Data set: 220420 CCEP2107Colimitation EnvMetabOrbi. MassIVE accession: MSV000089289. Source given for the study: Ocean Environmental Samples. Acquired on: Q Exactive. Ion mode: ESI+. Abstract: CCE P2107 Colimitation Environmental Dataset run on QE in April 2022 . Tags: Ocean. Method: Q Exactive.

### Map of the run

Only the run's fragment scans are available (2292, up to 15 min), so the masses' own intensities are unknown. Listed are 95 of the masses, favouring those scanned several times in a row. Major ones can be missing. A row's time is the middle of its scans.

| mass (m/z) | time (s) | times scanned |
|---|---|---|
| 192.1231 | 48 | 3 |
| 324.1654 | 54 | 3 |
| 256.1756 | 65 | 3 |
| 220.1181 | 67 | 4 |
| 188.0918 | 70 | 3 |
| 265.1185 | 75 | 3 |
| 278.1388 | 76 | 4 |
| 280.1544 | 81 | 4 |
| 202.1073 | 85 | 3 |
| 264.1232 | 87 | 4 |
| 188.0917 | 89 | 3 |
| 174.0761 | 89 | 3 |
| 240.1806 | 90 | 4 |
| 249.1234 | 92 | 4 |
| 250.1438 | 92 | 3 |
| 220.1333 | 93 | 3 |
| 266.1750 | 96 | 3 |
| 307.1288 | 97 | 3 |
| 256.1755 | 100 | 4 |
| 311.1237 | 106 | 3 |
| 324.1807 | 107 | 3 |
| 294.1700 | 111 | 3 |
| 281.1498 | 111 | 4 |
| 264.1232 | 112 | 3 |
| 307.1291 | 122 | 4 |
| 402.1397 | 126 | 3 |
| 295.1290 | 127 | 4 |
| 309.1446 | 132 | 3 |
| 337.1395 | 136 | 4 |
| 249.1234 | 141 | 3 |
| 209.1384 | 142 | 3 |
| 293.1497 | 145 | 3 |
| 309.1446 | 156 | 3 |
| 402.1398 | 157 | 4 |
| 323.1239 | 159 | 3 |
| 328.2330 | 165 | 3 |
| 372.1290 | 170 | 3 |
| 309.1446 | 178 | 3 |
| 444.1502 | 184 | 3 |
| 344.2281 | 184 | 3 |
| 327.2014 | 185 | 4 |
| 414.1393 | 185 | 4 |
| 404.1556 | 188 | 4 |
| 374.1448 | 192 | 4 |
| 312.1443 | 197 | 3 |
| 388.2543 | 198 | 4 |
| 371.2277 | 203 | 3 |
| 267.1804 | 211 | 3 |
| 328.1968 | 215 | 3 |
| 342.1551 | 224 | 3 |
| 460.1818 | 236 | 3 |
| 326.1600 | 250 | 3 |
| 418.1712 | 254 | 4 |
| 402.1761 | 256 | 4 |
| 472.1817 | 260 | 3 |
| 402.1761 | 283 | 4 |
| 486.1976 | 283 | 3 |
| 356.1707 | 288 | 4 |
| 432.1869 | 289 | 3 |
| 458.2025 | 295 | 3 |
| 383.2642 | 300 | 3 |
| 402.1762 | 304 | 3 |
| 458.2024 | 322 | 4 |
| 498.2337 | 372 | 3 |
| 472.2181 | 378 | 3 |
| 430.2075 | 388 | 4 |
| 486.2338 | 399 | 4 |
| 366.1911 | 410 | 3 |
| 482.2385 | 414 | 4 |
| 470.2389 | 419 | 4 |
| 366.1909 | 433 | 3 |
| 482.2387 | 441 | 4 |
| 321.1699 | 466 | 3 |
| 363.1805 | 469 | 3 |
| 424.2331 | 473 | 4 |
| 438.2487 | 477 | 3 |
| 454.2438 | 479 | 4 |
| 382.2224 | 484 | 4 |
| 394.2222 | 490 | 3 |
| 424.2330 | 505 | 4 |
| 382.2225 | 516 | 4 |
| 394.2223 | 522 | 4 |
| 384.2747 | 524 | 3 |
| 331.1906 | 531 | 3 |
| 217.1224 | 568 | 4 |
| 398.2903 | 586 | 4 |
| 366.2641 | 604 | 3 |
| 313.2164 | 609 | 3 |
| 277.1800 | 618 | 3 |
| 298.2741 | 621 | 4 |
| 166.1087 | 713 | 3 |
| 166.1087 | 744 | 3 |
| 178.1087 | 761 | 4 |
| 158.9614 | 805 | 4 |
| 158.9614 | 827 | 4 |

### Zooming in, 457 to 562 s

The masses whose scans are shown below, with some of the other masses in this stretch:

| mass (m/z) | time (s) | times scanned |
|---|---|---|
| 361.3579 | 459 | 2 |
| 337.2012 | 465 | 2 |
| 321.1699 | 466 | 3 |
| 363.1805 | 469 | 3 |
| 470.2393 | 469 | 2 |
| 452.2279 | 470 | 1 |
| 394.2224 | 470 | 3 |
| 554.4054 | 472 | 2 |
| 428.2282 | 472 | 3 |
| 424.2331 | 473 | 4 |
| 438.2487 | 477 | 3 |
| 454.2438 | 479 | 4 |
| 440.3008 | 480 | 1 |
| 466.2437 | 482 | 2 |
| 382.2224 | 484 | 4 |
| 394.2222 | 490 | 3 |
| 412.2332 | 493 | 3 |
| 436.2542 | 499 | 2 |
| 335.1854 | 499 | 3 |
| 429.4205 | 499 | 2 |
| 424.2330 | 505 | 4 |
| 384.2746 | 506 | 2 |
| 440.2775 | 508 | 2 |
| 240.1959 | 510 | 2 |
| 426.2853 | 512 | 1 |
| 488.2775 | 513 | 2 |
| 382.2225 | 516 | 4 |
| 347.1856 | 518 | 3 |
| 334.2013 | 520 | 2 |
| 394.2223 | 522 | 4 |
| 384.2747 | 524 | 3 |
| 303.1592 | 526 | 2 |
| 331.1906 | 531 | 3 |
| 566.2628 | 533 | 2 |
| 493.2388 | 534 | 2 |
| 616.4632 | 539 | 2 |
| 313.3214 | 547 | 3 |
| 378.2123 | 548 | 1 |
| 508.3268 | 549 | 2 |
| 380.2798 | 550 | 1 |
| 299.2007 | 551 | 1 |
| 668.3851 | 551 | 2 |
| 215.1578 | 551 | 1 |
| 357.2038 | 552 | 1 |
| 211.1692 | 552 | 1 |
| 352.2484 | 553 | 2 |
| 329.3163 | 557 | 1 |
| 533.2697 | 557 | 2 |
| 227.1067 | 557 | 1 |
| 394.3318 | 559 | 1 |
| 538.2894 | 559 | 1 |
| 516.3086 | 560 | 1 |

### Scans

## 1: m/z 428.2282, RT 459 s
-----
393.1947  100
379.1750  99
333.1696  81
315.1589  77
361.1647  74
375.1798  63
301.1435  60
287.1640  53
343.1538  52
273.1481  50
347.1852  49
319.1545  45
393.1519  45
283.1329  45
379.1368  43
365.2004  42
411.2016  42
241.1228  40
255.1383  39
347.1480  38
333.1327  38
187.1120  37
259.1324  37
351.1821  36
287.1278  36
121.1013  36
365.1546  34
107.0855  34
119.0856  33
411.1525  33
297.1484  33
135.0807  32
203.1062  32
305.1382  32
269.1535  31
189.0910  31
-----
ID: C21H34NO8+; most likely C21H30O8 as [M+NH4]+. No structure assigned.
Annotated peaks:
- 411.2016 = C21H31O8+ (NH3 lost)
- 379.1750 = C20H27O7+
- 375.1798 = C21H27O6+ (2 H2O + NH3 lost)
- 361.1647 = C20H25O6+
- 347.1852 = C20H27O5+
- 343.1538 = C20H23O5+
- 333.1696 = C19H25O5+
- 333.1327 = C18H21O6+
- 319.1545 = C18H23O5+
- 315.1589 = C19H23O4+
- 301.1435 = C18H21O4+
- 297.1484 = C19H21O3+
- 287.1640 = C18H23O3+
- 283.1329 = C18H19O3+
- 269.1535 = C18H21O2+
- 203.1062 = C13H15O2+
- 189.0910 = C12H13O2+
- 187.1120 = C13H15O+
- 135.0807 = C9H11O+
- 121.1013 = C9H13+
- 119.0856 = C9H11+
- 107.0855 = C8H11+

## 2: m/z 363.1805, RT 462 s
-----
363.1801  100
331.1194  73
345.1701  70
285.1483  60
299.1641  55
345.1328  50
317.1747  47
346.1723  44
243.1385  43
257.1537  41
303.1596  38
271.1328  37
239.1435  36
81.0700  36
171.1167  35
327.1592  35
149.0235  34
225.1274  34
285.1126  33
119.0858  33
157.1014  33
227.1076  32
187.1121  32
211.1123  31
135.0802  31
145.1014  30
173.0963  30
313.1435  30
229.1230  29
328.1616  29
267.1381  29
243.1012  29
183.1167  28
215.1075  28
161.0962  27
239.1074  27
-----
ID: C20H27O6+; most likely C20H26O6 as [M+H]+. No structure assigned.
Annotated peaks:
- 363.1801 = C20H27O6+ precursor
- 345.1701 = C20H25O5+ (H2O lost)
- 327.1592 = C20H23O4+ (2 H2O lost)
- 317.1747 = C19H25O4+ (CH2O2 lost)
- 313.1435 = C19H21O4+
- 303.1596 = C18H23O4+ (C2H4O2 lost)
- 299.1641 = C19H23O3+ (CH2O2 + H2O lost)
- 285.1483 = C18H21O3+ (C2H6O3 lost)
- 285.1126 = C17H17O4+
- 271.1328 = C17H19O3+ (C3H8O3 lost)
- 267.1381 = C18H19O2+
- 257.1537 = C17H21O2+ (C3H6O4 lost)
- 243.1385 = C16H19O2+ (C4H8O4 lost)
- 243.1012 = C15H15O3+ (C5H12O3 lost)
- 239.1435 = C17H19O+ (C3H8O5 lost)
- 229.1230 = C15H17O2+ (C5H10O4 lost)
- 227.1076 = C15H15O2+ (C5H12O4 lost)
- 225.1274 = C16H17O+ (C4H10O5 lost)
- 215.1075 = C14H15O2+ (C6H12O4 lost)
- 211.1123 = C15H15O+ (C5H12O5 lost)
- 187.1121 = C13H15O+ (C7H12O5 lost)
- 183.1167 = C14H15+ (C6H12O6 lost)
- 173.0963 = C12H13O+ (C8H14O5 lost)
- 171.1167 = C13H15+ (C7H12O6 lost)
- 161.0962 = C11H13O+
- 157.1014 = C12H13+
- 149.0235 = C8H5O3+
- 145.1014 = C11H13+
- 135.0802 = C9H11O+
- 119.0858 = C9H11+
- 81.0700 = C6H9+

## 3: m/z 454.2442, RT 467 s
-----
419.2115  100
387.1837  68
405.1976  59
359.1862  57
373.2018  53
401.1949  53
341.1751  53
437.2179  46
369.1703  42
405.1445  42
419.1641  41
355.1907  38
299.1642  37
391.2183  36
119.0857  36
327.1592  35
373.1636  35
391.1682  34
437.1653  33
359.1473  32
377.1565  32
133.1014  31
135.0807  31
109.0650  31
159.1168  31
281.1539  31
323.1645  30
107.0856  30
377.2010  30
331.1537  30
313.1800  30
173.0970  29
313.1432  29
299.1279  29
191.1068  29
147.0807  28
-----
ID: C23H36NO8+; most likely C23H32O8 as [M+NH4]+. No structure assigned.
Annotated peaks:
- 437.2179 = C23H33O8+ (NH3 lost)
- 373.2018 = C22H29O5+
- 369.1703 = C22H25O5+
- 359.1862 = C21H27O5+
- 355.1907 = C22H27O4+
- 341.1751 = C21H25O4+
- 327.1592 = C20H23O4+
- 323.1645 = C21H23O3+
- 313.1800 = C20H25O3+
- 191.1068 = C12H15O2+
- 173.0970 = C12H13O+
- 159.1168 = C12H15+
- 147.0807 = C10H11O+
- 135.0807 = C9H11O+
- 133.1014 = C10H13+
- 119.0857 = C9H11+
- 109.0650 = C7H9O+
- 107.0856 = C8H11+

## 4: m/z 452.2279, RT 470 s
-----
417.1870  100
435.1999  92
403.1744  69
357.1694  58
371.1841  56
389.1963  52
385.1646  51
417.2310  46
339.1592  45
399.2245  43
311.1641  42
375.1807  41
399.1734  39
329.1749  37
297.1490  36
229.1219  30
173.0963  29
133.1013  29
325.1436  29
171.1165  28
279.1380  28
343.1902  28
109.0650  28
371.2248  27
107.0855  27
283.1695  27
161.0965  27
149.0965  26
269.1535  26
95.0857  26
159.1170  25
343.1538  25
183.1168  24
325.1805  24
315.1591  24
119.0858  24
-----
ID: Ion formula C23H34NO8+; adduct and structure open.
Annotated peaks:
- 403.1744 = C22H27O7+
- 399.2245 = C20H33NO7+•
- 389.1963 = C22H29O6+ (CH5NO2 lost)
- 385.1646 = C22H25O6+
- 375.1807 = C21H27O6+ (C2H7NO2 lost)
- 357.1694 = C21H25O5+
- 343.1902 = C21H27O4+ (C2H7NO4 lost)
- 343.1538 = C20H23O5+
- 339.1592 = C21H23O4+
- 329.1749 = C20H25O4+ (C3H9NO4 lost)
- 325.1805 = C21H25O3+
- 325.1436 = C20H21O4+
- 315.1591 = C19H23O4+ (C4H11NO4 lost)
- 311.1641 = C20H23O3+
- 283.1695 = C19H23O2+ (C4H11NO6 lost)
- 269.1535 = C18H21O2+ (C5H13NO6 lost)
- 229.1219 = C15H17O2+
- 183.1168 = C14H15+
- 173.0963 = C12H13O+
- 171.1165 = C13H15+
- 161.0965 = C11H13O+
- 159.1170 = C12H15+
- 149.0965 = C10H13O+
- 133.1013 = C10H13+
- 119.0858 = C9H11+
- 109.0650 = C7H9O+
- 107.0855 = C8H11+
- 95.0857 = C7H11+

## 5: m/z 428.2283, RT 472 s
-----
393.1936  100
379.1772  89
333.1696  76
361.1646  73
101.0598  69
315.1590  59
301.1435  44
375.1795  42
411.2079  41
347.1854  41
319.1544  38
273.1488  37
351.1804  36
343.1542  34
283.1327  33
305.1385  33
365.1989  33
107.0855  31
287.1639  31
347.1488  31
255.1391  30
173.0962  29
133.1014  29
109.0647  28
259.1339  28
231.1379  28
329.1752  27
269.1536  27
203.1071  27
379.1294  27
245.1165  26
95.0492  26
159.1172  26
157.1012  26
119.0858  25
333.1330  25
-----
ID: C21H34NO8+; most likely C21H30O8 as [M+NH4]+. No structure assigned.
Annotated peaks:
- 375.1795 = C21H27O6+ (2 H2O + NH3 lost)
- 361.1646 = C20H25O6+
- 351.1804 = C19H27O6+ (C2H7NO2 lost)
- 347.1854 = C20H27O5+
- 347.1488 = C19H23O6+
- 343.1542 = C20H23O5+
- 333.1696 = C19H25O5+
- 333.1330 = C18H21O6+
- 329.1752 = C20H25O4+
- 319.1544 = C18H23O5+
- 315.1590 = C19H23O4+
- 301.1435 = C18H21O4+
- 287.1639 = C18H23O3+
- 283.1327 = C18H19O3+
- 269.1536 = C18H21O2+
- 231.1379 = C15H19O2+ (C6H15NO6 lost)
- 203.1071 = C13H15O2+
- 173.0962 = C12H13O+
- 159.1172 = C12H15+
- 157.1012 = C12H13+
- 133.1014 = C10H13+
- 119.0858 = C9H11+
- 109.0647 = C7H9O+
- 107.0855 = C8H11+
- 101.0598 = C5H9O2+
- 95.0492 = C6H7O+

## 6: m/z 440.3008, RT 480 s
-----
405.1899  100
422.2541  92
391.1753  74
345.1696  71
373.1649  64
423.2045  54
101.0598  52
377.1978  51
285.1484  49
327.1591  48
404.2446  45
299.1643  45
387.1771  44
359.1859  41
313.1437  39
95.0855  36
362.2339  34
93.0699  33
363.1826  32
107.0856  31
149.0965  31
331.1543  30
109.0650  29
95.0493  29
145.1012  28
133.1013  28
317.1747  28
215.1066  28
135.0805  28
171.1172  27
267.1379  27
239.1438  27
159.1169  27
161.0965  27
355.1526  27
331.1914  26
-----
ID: Best ion formula, uncertain: C24H42NO6+. Much of the strong signal is not assigned to this ion.

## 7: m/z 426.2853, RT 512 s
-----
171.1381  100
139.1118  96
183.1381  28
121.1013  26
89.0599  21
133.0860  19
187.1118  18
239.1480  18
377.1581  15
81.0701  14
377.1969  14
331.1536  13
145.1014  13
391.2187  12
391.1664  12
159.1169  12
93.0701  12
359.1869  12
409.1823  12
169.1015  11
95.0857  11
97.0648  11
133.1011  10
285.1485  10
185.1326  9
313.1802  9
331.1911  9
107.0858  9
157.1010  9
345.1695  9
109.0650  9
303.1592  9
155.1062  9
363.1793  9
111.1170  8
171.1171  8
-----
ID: C23H40NO6+; most likely C23H36O6 as [M+NH4]+. No structure assigned.
Annotated peaks:
- 331.1911 = C20H27O4+
- 313.1802 = C20H25O3+
- 187.1118 = C13H15O+
- 185.1326 = C14H17+
- 183.1381 = C11H19O2+
- 171.1381 = C10H19O2+
- 171.1171 = C13H15+
- 169.1015 = C13H13+
- 159.1169 = C12H15+
- 157.1010 = C12H13+
- 155.1062 = C9H15O2+
- 145.1014 = C11H13+
- 139.1118 = C9H15O+
- 133.1011 = C10H13+
- 121.1013 = C9H13+
- 111.1170 = C8H15+
- 109.0650 = C7H9O+
- 107.0858 = C8H11+
- 97.0648 = C6H9O+
- 95.0857 = C7H11+
- 93.0701 = C7H9+
- 81.0701 = C6H9+

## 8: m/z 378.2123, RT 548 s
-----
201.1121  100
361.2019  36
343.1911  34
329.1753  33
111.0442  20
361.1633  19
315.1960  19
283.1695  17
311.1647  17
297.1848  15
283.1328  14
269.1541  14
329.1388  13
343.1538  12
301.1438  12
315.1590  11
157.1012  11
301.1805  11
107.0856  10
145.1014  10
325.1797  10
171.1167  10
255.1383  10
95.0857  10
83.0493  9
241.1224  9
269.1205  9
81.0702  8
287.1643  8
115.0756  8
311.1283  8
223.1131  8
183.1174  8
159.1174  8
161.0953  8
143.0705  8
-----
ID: C17H32NO8+; most likely C17H28O8 as [M+NH4]+. No structure assigned. Much of the strong signal is not assigned to this ion.

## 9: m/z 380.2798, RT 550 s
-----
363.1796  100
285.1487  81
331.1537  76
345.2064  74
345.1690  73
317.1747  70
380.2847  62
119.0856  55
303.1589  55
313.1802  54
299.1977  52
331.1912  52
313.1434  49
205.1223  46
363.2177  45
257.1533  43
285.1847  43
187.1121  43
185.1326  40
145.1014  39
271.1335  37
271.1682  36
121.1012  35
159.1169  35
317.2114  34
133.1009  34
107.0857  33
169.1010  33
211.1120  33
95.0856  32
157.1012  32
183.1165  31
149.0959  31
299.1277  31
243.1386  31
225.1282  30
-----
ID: Low-mass fragments fit 169.1010 C13H13+, 159.1169 C12H15+, 157.1012 C12H13+, 149.0959 C10H13O+, 145.1014 C11H13+, 133.1009 C10H13+, 121.1012 C9H13+, 119.0856 C9H11+, 107.0857 C8H11+, 95.0856 C7H11+. No formula scored well. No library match.

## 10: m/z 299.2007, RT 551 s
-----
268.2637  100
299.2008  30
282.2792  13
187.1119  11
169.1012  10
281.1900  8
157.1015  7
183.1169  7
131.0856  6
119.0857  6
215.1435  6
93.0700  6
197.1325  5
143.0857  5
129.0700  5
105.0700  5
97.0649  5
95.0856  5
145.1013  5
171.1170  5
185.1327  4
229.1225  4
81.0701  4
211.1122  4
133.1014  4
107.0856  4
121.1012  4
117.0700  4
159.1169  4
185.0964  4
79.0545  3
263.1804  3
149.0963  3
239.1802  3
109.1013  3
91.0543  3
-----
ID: Ion formula C20H27O2+; adduct and structure open. Much of the strong signal is not assigned to this ion.

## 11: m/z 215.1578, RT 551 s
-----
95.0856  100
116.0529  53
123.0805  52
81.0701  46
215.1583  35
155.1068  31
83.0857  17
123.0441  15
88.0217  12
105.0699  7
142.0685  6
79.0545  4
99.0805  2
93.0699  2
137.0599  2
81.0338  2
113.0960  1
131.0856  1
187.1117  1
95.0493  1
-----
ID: C11H23N2S+; most likely C11H22N2S as [M+H]+. No structure assigned.
Ranked candidates for C11H22N2S [M+H]+:
- 3-cyclohexyl-1,1-diethylthiourea, CCN(CC)C(=S)NC1CCCCC1, p=10%
- something else, p=90%
Annotated peaks:
- 215.1583 = C11H23N2S+ precursor
- 142.0685 = C7H12NS+ (C4H11N lost)
- 116.0529 = C5H10NS+ (C6H13N lost)
- 105.0699 = C8H9+
- 95.0856 = C7H11+ (C4H12N2S lost)
- 88.0217 = C3H6NS+ (C8H17N lost)
- 83.0857 = C6H11+ (C5H12N2S lost)
- 81.0701 = C6H9+ (C5H14N2S lost)
- 79.0545 = C6H7+

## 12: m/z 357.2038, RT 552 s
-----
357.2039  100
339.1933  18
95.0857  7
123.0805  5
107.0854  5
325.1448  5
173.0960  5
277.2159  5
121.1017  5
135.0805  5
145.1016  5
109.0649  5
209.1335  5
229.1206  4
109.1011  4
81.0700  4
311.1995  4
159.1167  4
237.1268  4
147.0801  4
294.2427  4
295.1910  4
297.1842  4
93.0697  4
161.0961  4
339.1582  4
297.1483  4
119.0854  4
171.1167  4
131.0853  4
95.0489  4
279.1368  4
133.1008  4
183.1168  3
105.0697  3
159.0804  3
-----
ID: C20H30NaO4+; most likely C20H30O4 as [M+Na]+. No structure assigned.
Annotated peaks:
- 357.2039 = C20H30NaO4+ precursor
- 339.1933 = C20H28NaO3+ (H2O lost)
- 297.1842 = C20H25O2+
- 295.1910 = C17H27O4+ (C3H3Na lost)
- 277.2159 = C18H29O2+ (C2HNaO2 lost)
- 237.1268 = C17H17O+
- 229.1206 = C13H18NaO2+ (C7H12O2 lost)
- 183.1168 = C14H15+
- 173.0960 = C12H13O+ (C8H17NaO3 lost)
- 171.1167 = C13H15+ (C7H15NaO4 lost)
- 161.0961 = C11H13O+ (C9H17NaO3 lost)
- 159.1167 = C12H15+ (C8H15NaO4 lost)
- 159.0804 = C11H11O+ (C9H19NaO3 lost)
- 147.0801 = C10H11O+
- 145.1016 = C11H13+
- 135.0805 = C9H11O+
- 133.1008 = C10H13+
- 131.0853 = C10H11+
- 123.0805 = C8H11O+
- 121.1017 = C9H13+
- 119.0854 = C9H11+
- 109.1011 = C8H13+
- 109.0649 = C7H9O+
- 107.0854 = C8H11+
- 105.0697 = C8H9+
- 95.0857 = C7H11+
- 95.0489 = C6H7O+
- 93.0697 = C7H9+
- 81.0700 = C6H9+

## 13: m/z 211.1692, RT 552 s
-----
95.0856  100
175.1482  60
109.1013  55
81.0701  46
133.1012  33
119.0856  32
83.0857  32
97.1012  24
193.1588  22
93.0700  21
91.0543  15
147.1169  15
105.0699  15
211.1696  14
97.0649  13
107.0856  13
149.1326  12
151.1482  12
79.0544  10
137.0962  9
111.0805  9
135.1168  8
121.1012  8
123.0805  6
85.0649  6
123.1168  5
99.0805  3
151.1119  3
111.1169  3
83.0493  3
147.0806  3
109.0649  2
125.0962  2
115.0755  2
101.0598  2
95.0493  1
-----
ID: Likely the lipid FA 13:1;O (C13H24O3, [M+H-H2O]+).
Annotated peaks:
- 211.1696 = C13H23O2+ precursor
- 193.1588 = C13H21O+ (H2O lost)
- 175.1482 = C13H19+ (2 H2O lost)
- 151.1482 = C11H19+ (C2H4O2 lost)
- 149.1326 = C11H17+ (C2H6O2 lost)
- 147.1169 = C11H15+
- 137.0962 = C9H13O+ (C4H10O lost)
- 135.1168 = C10H15+ (C3H8O2 lost)
- 133.1012 = C10H13+
- 123.1168 = C9H15+ (C4H8O2 lost)
- 123.0805 = C8H11O+ (C5H12O lost)
- 121.1012 = C9H13+ (C4H10O2 lost)
- 111.0805 = C7H11O+ (C6H12O lost)
- 109.1013 = C8H13+ (C5H10O2 lost)
- 107.0856 = C8H11+ (C5H12O2 lost)
- 105.0699 = C8H9+
- 97.1012 = C7H13+ (C6H10O2 lost)
- 97.0649 = C6H9O+ (C7H14O lost)
- 95.0856 = C7H11+ (C6H12O2 lost)
- 93.0700 = C7H9+ (C6H14O2 lost)
- 91.0543 = C7H7+
- 85.0649 = C5H9O+ (C8H14O lost)
- 83.0857 = C6H11+ (C7H12O2 lost)
- 81.0701 = C6H9+ (C7H14O2 lost)
- 79.0544 = C6H7+ (C7H16O2 lost)

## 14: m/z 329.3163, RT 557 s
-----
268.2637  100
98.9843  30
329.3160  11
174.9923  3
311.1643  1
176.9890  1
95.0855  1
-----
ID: [M+H]+ of C19H40N2O2; a weak lead is N,N-dimethyl-3-(tetradecanoylamino)propan-1-amine oxide, CCCCCCCCCCCCCC(=O)NCCC[N+](C)(C)[O-] or something close to it. Class: Fatty Acyls.
Annotated peaks:
- 329.3160 = C19H41N2O2+ precursor
- 268.2637 = C17H34NO+ (C2H7NO lost)

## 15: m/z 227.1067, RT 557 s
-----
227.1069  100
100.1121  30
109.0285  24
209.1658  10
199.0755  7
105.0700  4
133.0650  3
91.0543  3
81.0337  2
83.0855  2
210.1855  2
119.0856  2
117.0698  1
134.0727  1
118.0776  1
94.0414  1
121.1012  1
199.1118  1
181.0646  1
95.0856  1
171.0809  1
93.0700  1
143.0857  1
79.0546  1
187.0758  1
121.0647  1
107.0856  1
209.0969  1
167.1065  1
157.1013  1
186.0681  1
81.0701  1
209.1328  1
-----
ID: Best ion formula, uncertain: C15H15O2+.

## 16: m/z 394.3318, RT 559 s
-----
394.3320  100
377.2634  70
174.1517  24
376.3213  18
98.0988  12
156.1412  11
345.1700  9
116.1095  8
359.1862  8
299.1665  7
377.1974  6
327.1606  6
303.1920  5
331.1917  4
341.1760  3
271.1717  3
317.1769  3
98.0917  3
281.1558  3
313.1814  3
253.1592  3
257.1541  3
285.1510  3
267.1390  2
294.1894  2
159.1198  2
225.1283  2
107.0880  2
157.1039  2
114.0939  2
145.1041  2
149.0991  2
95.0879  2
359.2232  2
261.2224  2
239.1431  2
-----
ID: Ion formula C24H44NO3+; adduct and structure open. This scan alone may not settle the call.

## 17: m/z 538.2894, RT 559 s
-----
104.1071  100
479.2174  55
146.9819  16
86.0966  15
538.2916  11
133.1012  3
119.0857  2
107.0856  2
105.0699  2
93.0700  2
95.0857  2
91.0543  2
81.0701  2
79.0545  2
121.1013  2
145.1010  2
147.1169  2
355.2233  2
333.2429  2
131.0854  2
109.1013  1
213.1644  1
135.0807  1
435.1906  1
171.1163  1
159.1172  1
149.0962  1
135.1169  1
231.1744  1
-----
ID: A weak lead: LPC 18:4, C26H46NO7P, [M+Na]+.
Annotated peaks:
- 538.2916 = C26H46NNaO7P+ precursor
- 479.2174 = C23H37NaO7P+ (C3H9N lost)
- 146.9819 = C2H5NaO4P+
- 104.1071 = C5H14NO+
- 86.0966 = C5H12N+

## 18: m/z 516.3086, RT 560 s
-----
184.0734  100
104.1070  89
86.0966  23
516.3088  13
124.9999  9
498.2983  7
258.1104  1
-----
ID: Elutes with scan 17, and together they fit one molecule, C26H46NO7P, as [M+Na]+ there and [M+H]+ here. LPC 18:4, C26H46NO7P, [M+H]+; lysophosphatidylcholine by its class-specific fragments.
Annotated peaks:
- 516.3088 = C26H47NO7P+ precursor
- 498.2983 = C26H45NO6P+ (H2O lost)
- 184.0734 = C5H15NO4P+
- 124.9999 = C2H6O4P+
- 104.1070 = C5H14NO+
- 86.0966 = C5H12N+

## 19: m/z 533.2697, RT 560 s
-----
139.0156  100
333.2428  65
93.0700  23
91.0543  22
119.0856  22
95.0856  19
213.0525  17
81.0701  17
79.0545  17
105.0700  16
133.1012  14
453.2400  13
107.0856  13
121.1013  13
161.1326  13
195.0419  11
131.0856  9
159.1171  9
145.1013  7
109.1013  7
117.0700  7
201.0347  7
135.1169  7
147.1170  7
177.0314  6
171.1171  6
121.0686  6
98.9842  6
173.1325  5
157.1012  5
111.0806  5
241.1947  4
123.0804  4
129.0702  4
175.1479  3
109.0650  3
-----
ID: Low-mass fragments fit 173.1325 C13H17+, 171.1171 C13H15+, 161.1326 C12H17+, 159.1171 C12H15+, 147.1170 C11H15+, 145.1013 C11H13+, 135.1169 C10H15+, 133.1012 C10H13+, 131.0856 C10H11+, 121.1013 C9H13+, 119.0856 C9H11+, 117.0700 C9H9+, 109.1013 C8H13+, 107.0856 C8H11+, 105.0700 C8H9+, 95.0856 C7H11+, 93.0700 C7H9+, 91.0543 C7H7+, 81.0701 C6H9+, 79.0545 C6H7+. Tentative formulas, best first: C26H46O7PS+, score 0.10. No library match.

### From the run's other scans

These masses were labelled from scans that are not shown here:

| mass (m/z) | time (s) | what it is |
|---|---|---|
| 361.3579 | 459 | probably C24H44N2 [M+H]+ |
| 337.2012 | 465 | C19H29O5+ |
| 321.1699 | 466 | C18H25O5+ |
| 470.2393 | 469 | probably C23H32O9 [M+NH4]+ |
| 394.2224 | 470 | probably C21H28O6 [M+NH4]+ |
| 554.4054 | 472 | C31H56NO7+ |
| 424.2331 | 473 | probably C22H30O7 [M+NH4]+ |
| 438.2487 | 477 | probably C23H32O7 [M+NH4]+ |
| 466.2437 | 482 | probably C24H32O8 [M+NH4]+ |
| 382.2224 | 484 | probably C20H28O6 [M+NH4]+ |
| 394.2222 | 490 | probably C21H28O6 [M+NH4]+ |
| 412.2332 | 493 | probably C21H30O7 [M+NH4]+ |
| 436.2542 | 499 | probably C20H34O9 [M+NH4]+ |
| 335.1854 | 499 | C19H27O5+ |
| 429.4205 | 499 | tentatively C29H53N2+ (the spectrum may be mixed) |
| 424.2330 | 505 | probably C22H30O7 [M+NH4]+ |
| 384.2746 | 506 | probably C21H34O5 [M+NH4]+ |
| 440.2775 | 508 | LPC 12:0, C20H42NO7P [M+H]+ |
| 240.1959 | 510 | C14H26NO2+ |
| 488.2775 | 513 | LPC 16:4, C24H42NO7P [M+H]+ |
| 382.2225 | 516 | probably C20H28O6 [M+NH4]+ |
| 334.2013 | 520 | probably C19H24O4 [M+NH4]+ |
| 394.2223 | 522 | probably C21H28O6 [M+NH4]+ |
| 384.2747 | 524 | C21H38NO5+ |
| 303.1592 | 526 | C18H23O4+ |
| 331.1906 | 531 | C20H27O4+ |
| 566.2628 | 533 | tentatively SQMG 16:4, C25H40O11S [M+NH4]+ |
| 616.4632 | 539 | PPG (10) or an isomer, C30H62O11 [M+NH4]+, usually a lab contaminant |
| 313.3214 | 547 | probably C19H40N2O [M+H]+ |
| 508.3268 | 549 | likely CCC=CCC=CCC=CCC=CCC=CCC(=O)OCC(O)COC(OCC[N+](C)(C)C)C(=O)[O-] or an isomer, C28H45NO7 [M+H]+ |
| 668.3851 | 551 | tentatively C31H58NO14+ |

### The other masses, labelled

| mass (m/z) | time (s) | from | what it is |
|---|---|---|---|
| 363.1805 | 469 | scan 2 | probably C20H26O6 [M+H]+ |
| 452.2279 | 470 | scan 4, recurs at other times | C23H34NO8+ (perhaps background, or a peak's tail) |
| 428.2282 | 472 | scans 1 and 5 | probably C21H30O8 [M+NH4]+ |
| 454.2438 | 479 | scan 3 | probably C23H32O8 [M+NH4]+ |
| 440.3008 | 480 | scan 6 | tentatively C24H42NO6+ (the spectrum may be mixed) |
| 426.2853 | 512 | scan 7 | probably C23H36O6 [M+NH4]+ |
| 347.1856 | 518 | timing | probably [M+H-H2O]+ of the molecule that gives 382.2225 (C20H28O6) |
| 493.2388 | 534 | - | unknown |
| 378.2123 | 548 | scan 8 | probably C17H28O8 [M+NH4]+ (the spectrum may be mixed) |
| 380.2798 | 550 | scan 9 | unknown |
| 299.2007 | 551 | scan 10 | probably C20H27O2+ (the spectrum may be mixed) |
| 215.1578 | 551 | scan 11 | probably C11H22N2S [M+H]+ |
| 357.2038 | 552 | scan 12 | probably C20H30O4 [M+Na]+ |
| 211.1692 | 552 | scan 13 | likely FA 13:1;O, C13H24O3 [M+H-H2O]+ |
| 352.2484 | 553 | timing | probably [M+NH4]+ of the molecule that gives 357.2038 (C20H30O4) |
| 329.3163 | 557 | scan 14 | tentatively N,N-dimethyl-3-(tetradecanoylamino)propan-1-amine oxide or an isomer, C19H40N2O2 [M+H]+, usually a lab contaminant |
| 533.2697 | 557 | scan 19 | unknown |
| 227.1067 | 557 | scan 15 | tentatively C15H15O2+ |
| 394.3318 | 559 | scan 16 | probably C24H44NO3+ |
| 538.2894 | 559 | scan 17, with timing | probably [M+Na]+ of the molecule that gives 516.3086 (LPC 18:4) |
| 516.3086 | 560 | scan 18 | LPC 18:4, C26H46NO7P [M+H]+ |

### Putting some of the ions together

- At 516 s, 2 masses probably come from one molecule, C20H28O6: 382.2225 [M+NH4]+ and 347.1856 [M+H-H2O]+.
- At 552 s, 2 masses probably come from one molecule, C20H30O4: 357.2038 [M+Na]+ and 352.2484 [M+NH4]+.
- At 560 s, 2 masses probably come from one molecule, LPC 18:4 (C26H46NO7P): 516.3086 [M+H]+ and 538.2894 [M+Na]+.